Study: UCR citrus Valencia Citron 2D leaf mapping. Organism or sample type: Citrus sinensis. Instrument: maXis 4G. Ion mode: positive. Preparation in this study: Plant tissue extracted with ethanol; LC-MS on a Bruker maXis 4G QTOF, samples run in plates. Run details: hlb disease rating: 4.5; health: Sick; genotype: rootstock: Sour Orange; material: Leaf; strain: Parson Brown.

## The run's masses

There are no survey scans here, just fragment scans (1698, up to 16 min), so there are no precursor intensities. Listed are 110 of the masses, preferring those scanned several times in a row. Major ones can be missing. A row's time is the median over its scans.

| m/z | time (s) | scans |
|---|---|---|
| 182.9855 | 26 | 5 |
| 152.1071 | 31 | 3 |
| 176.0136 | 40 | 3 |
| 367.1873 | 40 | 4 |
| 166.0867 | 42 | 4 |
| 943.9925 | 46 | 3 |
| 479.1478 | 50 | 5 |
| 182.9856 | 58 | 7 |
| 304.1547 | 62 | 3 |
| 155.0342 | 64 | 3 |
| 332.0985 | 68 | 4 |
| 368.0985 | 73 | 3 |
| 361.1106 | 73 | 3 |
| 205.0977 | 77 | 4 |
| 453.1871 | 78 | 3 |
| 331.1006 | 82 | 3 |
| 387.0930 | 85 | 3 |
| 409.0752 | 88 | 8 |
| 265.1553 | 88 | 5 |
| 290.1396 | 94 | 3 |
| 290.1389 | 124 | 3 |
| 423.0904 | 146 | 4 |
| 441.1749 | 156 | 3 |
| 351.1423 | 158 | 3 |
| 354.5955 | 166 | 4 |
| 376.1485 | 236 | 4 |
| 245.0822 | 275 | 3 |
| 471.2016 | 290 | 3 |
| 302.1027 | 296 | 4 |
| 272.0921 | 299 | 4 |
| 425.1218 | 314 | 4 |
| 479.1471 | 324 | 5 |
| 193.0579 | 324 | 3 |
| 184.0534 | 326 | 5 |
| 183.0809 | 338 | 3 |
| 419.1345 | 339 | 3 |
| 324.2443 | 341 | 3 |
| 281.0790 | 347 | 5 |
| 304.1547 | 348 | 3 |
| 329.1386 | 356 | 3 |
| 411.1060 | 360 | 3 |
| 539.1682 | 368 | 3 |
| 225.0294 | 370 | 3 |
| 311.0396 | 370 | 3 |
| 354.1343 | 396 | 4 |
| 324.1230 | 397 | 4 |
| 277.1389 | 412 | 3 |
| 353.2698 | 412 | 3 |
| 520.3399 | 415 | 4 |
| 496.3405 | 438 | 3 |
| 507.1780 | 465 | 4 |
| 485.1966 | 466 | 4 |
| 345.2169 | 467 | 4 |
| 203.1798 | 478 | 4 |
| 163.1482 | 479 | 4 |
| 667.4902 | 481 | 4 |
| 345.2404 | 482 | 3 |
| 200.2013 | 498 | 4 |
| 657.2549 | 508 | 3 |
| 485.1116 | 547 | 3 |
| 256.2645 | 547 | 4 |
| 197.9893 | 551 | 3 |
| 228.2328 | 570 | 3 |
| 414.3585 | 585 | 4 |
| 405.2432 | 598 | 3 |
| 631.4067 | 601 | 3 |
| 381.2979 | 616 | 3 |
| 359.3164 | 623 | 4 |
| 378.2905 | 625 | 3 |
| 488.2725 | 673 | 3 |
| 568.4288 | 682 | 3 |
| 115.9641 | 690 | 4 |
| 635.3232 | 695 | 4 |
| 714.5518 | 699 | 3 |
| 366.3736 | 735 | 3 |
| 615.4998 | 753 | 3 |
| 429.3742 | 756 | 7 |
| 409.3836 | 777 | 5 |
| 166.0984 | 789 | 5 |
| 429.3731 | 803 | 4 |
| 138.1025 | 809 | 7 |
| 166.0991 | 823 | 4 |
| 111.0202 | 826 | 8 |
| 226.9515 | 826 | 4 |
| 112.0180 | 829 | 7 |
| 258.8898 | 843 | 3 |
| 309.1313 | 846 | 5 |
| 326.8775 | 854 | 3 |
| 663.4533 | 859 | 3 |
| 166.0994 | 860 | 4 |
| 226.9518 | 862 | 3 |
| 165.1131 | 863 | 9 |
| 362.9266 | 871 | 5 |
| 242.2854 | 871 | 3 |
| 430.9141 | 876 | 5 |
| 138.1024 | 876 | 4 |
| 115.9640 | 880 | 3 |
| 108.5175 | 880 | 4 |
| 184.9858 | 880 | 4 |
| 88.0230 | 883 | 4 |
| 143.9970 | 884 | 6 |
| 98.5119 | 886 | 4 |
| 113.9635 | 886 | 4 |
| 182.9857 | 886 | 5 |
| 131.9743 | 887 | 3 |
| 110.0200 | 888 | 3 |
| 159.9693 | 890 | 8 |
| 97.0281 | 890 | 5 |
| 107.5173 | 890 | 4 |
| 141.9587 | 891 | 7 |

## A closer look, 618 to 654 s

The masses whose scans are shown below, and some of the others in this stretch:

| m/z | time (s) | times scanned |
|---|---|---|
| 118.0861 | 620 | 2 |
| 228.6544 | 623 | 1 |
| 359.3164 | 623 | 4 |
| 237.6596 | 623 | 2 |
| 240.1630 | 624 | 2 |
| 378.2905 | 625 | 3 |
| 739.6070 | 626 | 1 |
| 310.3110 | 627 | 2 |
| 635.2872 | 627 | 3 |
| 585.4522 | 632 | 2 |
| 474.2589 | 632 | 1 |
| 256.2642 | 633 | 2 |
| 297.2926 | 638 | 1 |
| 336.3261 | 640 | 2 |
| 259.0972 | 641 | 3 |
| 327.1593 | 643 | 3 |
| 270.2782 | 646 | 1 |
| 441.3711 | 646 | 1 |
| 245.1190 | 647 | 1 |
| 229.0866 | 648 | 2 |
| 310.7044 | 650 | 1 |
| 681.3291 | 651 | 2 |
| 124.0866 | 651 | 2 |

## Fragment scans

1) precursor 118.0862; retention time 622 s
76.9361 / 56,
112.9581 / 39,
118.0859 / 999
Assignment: The ion is C5H12NO2+. A better scan would help confirm this.

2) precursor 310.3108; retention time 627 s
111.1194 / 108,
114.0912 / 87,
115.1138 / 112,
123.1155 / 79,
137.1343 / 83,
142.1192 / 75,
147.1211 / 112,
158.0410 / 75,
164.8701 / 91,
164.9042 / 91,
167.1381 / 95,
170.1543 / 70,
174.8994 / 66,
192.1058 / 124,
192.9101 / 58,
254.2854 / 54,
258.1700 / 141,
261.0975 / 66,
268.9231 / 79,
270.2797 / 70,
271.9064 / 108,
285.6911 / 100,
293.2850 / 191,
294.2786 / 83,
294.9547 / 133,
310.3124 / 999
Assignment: Ion formula probably C20H40NO+.

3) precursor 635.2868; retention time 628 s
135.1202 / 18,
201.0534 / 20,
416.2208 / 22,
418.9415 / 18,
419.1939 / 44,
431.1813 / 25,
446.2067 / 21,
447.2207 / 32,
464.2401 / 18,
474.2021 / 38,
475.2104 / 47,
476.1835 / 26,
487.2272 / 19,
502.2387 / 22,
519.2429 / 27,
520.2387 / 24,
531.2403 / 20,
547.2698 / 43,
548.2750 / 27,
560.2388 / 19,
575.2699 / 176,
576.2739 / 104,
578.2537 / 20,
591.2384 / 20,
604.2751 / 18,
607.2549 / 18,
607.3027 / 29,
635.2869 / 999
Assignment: Ion C37H39N4O6+, likely [M+H]+ of C37H38N4O6; structure open. (p = 0.87). Likely class: Tetrapyrroles and derivatives. A better scan would help confirm this.
Peak assignments:
  635.2869 C37H39N4O6+ precursor
  607.2549 C35H35N4O6+ loss of C2H4
  578.2537 C36H36NO6+ loss of CH3N3
  575.2699 C35H35N4O4+ loss of C2H4O2
  560.2388 C36H34NO5+ loss of CH5N3O
  547.2698 C34H35N4O3+ loss of C3H4O3
  531.2403 C33H31N4O3+
  520.2387 C36H30N3O+
  519.2429 C32H31N4O3+
  502.2387 C34H32NO3+
  487.2272 C34H31O3+
  446.2067 C26H28N3O4+
  201.0534 C12H9O3+

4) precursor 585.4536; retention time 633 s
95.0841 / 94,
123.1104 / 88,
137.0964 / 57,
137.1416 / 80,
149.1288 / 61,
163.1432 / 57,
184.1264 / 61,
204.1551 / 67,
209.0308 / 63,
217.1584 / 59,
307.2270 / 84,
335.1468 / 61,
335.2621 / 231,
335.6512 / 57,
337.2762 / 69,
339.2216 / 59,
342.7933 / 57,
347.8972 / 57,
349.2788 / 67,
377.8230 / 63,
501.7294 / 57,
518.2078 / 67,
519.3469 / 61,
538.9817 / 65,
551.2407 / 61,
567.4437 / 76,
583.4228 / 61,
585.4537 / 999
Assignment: Neutral losses: H2O to 567.4437. Low-mass fragments fit 163.1432 C7H19N2O2+. Formula: undetermined. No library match.

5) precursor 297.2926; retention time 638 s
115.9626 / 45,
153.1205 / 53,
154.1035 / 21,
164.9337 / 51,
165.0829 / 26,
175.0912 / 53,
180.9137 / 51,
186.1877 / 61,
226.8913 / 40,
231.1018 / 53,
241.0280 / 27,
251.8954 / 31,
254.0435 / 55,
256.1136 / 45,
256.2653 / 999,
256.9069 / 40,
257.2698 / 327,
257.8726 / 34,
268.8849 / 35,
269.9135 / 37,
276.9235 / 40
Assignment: Ion formula probably C18H37N2O+. A better scan would help confirm this. (p = 0.86).
Peak assignments:
  256.2653 C16H34NO+ loss of C2H3N

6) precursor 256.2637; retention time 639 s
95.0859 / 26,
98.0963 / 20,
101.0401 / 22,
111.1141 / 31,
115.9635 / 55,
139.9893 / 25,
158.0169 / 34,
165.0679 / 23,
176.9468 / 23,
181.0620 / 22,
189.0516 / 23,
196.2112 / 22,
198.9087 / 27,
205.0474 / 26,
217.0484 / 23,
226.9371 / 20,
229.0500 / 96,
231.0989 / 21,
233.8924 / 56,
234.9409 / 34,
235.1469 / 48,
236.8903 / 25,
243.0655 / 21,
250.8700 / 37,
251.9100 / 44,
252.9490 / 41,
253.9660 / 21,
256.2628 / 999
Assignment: Ion formula probably C16H34NO+. A better scan would help confirm this.

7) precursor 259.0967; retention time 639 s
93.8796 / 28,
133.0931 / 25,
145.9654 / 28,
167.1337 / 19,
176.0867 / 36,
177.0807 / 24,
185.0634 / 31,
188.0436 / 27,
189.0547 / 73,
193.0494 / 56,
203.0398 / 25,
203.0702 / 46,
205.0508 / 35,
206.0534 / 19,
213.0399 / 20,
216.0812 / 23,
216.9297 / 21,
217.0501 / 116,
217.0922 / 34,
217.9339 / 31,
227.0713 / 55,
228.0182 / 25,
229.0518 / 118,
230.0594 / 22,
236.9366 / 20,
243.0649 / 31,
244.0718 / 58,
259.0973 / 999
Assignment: Ion C15H15O4+, likely [M+H]+ of C15H14O4; structure open.

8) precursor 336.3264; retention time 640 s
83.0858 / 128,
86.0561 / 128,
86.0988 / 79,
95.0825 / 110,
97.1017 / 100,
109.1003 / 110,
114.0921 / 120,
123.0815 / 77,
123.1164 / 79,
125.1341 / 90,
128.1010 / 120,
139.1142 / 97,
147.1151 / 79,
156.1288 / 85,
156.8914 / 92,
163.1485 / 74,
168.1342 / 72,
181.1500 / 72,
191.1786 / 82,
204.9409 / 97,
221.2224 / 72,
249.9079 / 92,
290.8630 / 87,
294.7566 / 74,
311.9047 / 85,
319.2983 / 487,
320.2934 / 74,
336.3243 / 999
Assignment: Ion formula probably C22H42NO+.

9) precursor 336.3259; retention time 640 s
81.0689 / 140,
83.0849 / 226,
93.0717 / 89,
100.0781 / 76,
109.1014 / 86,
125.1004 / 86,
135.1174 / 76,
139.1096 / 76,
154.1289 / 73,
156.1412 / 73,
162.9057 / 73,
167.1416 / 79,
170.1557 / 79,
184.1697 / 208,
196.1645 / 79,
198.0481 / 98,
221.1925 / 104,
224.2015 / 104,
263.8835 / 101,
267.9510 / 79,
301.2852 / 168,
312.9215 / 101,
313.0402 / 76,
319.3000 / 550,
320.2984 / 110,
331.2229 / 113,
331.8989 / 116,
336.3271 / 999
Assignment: Ion formula probably C22H42NO+.

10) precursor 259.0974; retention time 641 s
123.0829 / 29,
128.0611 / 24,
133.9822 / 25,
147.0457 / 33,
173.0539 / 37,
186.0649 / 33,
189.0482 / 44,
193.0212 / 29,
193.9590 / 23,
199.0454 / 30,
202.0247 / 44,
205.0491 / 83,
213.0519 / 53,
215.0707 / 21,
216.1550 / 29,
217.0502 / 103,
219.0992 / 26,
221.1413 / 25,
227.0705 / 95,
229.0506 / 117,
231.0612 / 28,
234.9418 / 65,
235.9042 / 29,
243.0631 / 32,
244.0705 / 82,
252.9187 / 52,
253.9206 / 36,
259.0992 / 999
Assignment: Neutral losses: CH4O to 227.0705, C3H6 to 217.0502. Candidate ion formulas, none certain: C15H15O4+, score 0.73. If right, neutral C15H14O4, [M+H]+. If C15H15O4+: fragment formulas: 243.0631 C14H11O4+, 229.0506 C13H9O4+, 227.0705 C14H11O3+, 217.0502 C12H9O4+, 215.0707 C13H11O3+, 205.0491 C11H9O4+. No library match.

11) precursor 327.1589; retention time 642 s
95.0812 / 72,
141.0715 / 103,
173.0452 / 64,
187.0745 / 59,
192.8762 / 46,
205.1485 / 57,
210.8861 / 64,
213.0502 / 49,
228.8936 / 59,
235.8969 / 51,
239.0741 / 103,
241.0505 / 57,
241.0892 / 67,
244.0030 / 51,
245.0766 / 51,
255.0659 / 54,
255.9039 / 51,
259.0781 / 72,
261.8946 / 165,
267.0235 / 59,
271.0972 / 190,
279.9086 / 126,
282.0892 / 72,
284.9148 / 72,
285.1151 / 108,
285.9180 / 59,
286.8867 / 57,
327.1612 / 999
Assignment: Ion formula probably C20H23O4+. A better scan would help confirm this.

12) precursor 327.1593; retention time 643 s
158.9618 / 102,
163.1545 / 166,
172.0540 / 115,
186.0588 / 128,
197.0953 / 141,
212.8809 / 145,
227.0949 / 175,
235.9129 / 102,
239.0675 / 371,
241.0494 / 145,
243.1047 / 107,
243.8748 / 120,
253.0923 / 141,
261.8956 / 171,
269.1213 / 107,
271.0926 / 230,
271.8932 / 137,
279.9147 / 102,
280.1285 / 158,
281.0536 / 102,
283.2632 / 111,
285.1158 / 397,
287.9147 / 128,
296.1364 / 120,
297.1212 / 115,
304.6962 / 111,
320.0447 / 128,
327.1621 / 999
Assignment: The ion is C20H23O4+. A better scan would help confirm this. Some main peaks are unassigned, so the spectrum may be mixed.

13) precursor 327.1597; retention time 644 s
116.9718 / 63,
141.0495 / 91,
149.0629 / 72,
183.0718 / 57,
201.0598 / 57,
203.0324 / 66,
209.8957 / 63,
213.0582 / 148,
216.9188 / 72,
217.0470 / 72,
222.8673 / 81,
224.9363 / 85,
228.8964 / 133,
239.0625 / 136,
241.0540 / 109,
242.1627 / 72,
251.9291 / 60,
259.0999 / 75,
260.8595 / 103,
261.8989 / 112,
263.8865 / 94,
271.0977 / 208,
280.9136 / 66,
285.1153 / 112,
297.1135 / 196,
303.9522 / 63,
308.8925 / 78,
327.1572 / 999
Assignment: Ion formula probably C20H23O4+.

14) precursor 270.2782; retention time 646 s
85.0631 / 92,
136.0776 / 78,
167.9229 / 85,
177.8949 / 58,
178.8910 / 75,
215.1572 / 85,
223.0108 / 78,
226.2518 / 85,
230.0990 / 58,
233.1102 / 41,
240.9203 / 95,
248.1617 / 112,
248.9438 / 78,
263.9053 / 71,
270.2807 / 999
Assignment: Ion formula probably C17H36NO+. A better scan would help confirm this.

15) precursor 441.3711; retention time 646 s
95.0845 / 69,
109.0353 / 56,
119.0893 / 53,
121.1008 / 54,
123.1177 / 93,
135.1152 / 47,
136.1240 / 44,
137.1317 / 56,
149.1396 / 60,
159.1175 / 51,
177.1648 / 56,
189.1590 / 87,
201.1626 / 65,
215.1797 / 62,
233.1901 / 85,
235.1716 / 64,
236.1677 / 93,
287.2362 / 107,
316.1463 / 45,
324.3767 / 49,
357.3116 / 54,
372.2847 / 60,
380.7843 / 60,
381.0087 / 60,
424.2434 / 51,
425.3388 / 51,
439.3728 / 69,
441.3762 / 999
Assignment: Ion formula probably C30H49O2+.

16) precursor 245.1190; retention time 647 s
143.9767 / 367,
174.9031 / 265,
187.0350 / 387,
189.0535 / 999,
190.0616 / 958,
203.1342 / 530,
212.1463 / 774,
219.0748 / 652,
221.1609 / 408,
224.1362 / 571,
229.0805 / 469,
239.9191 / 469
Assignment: The ion is C15H17O3+. A better scan would help confirm this.

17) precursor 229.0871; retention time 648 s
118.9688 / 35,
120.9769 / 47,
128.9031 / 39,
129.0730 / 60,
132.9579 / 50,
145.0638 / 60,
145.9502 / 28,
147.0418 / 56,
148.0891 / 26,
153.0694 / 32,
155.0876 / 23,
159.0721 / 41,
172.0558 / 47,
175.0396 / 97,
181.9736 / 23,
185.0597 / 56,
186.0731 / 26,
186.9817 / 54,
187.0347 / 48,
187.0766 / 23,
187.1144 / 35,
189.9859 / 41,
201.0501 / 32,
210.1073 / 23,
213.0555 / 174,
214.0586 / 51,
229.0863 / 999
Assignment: Ion formula probably C14H13O3+.

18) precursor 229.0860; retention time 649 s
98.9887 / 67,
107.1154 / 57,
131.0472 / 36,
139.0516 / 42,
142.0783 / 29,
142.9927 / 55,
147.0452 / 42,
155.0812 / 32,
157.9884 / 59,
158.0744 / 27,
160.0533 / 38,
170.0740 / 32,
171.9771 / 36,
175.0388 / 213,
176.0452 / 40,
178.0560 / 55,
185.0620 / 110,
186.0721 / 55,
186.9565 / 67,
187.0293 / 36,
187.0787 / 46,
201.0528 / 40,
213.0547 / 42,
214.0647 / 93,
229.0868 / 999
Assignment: The ion is C14H13O3+.

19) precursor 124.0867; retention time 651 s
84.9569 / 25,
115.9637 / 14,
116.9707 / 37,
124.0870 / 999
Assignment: Ion formula probably C6H10N3+. A better scan would help confirm this.

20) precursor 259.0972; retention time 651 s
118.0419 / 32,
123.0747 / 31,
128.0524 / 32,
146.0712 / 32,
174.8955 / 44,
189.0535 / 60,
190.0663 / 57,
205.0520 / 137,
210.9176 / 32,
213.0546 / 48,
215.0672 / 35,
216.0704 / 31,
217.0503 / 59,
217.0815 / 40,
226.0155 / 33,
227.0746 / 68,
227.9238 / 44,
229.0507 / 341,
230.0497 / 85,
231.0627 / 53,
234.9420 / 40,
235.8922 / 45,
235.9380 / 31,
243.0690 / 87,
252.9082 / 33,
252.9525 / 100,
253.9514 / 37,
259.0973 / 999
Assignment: Ion formula probably C15H15O4+.

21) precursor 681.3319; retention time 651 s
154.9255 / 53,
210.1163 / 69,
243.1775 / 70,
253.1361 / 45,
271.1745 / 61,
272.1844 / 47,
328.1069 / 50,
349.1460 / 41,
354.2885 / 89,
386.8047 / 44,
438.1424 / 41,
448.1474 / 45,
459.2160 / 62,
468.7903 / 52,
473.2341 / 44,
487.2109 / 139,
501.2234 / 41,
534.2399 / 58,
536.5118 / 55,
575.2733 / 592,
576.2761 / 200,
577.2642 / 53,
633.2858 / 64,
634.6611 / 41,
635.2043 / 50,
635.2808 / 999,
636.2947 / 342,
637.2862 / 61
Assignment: Ion formula probably C39H45N4O7+. (p = 0.65).
Peak assignments:
  635.2808 C37H39N4O6+ loss of C2H6O
  448.1474 C24H22N3O6+
  438.1424 C26H20N3O4+
  354.2885 C23H36N3+
  328.1069 C20H14N3O2+
  272.1844 C14H26NO4+
  271.1745 C12H23N4O3+

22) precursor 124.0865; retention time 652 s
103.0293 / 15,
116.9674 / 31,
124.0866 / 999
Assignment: Ion formula probably C6H10N3+. A better scan would help confirm this.

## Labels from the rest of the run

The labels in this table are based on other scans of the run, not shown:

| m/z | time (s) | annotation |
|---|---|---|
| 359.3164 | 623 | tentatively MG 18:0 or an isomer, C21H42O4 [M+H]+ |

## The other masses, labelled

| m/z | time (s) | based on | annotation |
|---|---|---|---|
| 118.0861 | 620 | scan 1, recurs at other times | probably C5H12NO2+ (perhaps background, or a peak's tail) |
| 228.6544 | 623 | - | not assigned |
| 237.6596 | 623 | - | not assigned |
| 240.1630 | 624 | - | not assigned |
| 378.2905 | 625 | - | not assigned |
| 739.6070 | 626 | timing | probably [2M+Na]+ of the molecule that gives 359.3164 (tentatively MG 18:0 or an isomer) |
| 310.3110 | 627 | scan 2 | tentatively C20H40NO+ |
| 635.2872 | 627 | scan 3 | probably C37H38N4O6 [M+H]+ |
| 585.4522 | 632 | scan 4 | not assigned |
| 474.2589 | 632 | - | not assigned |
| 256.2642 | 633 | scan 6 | tentatively C16H34NO+ |
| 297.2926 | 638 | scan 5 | tentatively C18H37N2O+ |
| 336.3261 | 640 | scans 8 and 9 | tentatively C22H42NO+ |
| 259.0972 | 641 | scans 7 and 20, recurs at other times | probably C15H14O4 [M+H]+ (perhaps background, or a peak's tail) |
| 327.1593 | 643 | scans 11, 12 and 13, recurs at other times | tentatively C20H23O4+ (perhaps background, or a peak's tail) |
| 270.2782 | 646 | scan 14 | tentatively C17H36NO+ |
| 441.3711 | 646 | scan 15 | tentatively C30H49O2+ |
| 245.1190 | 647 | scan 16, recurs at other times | probably C15H17O3+ (perhaps background, or a peak's tail) |
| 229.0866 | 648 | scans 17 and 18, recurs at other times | tentatively C14H13O3+ (perhaps background, or a peak's tail) |
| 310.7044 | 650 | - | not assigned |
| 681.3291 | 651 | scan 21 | tentatively C39H45N4O7+ |
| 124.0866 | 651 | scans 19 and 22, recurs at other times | tentatively C6H10N3+ (perhaps background, or a peak's tail) |

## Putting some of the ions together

- At 623 s, 2 masses probably come from one molecule, tentatively MG 18:0 or an isomer (C21H42O4): 359.3164 [M+H]+ and 739.6070 [2M+Na]+.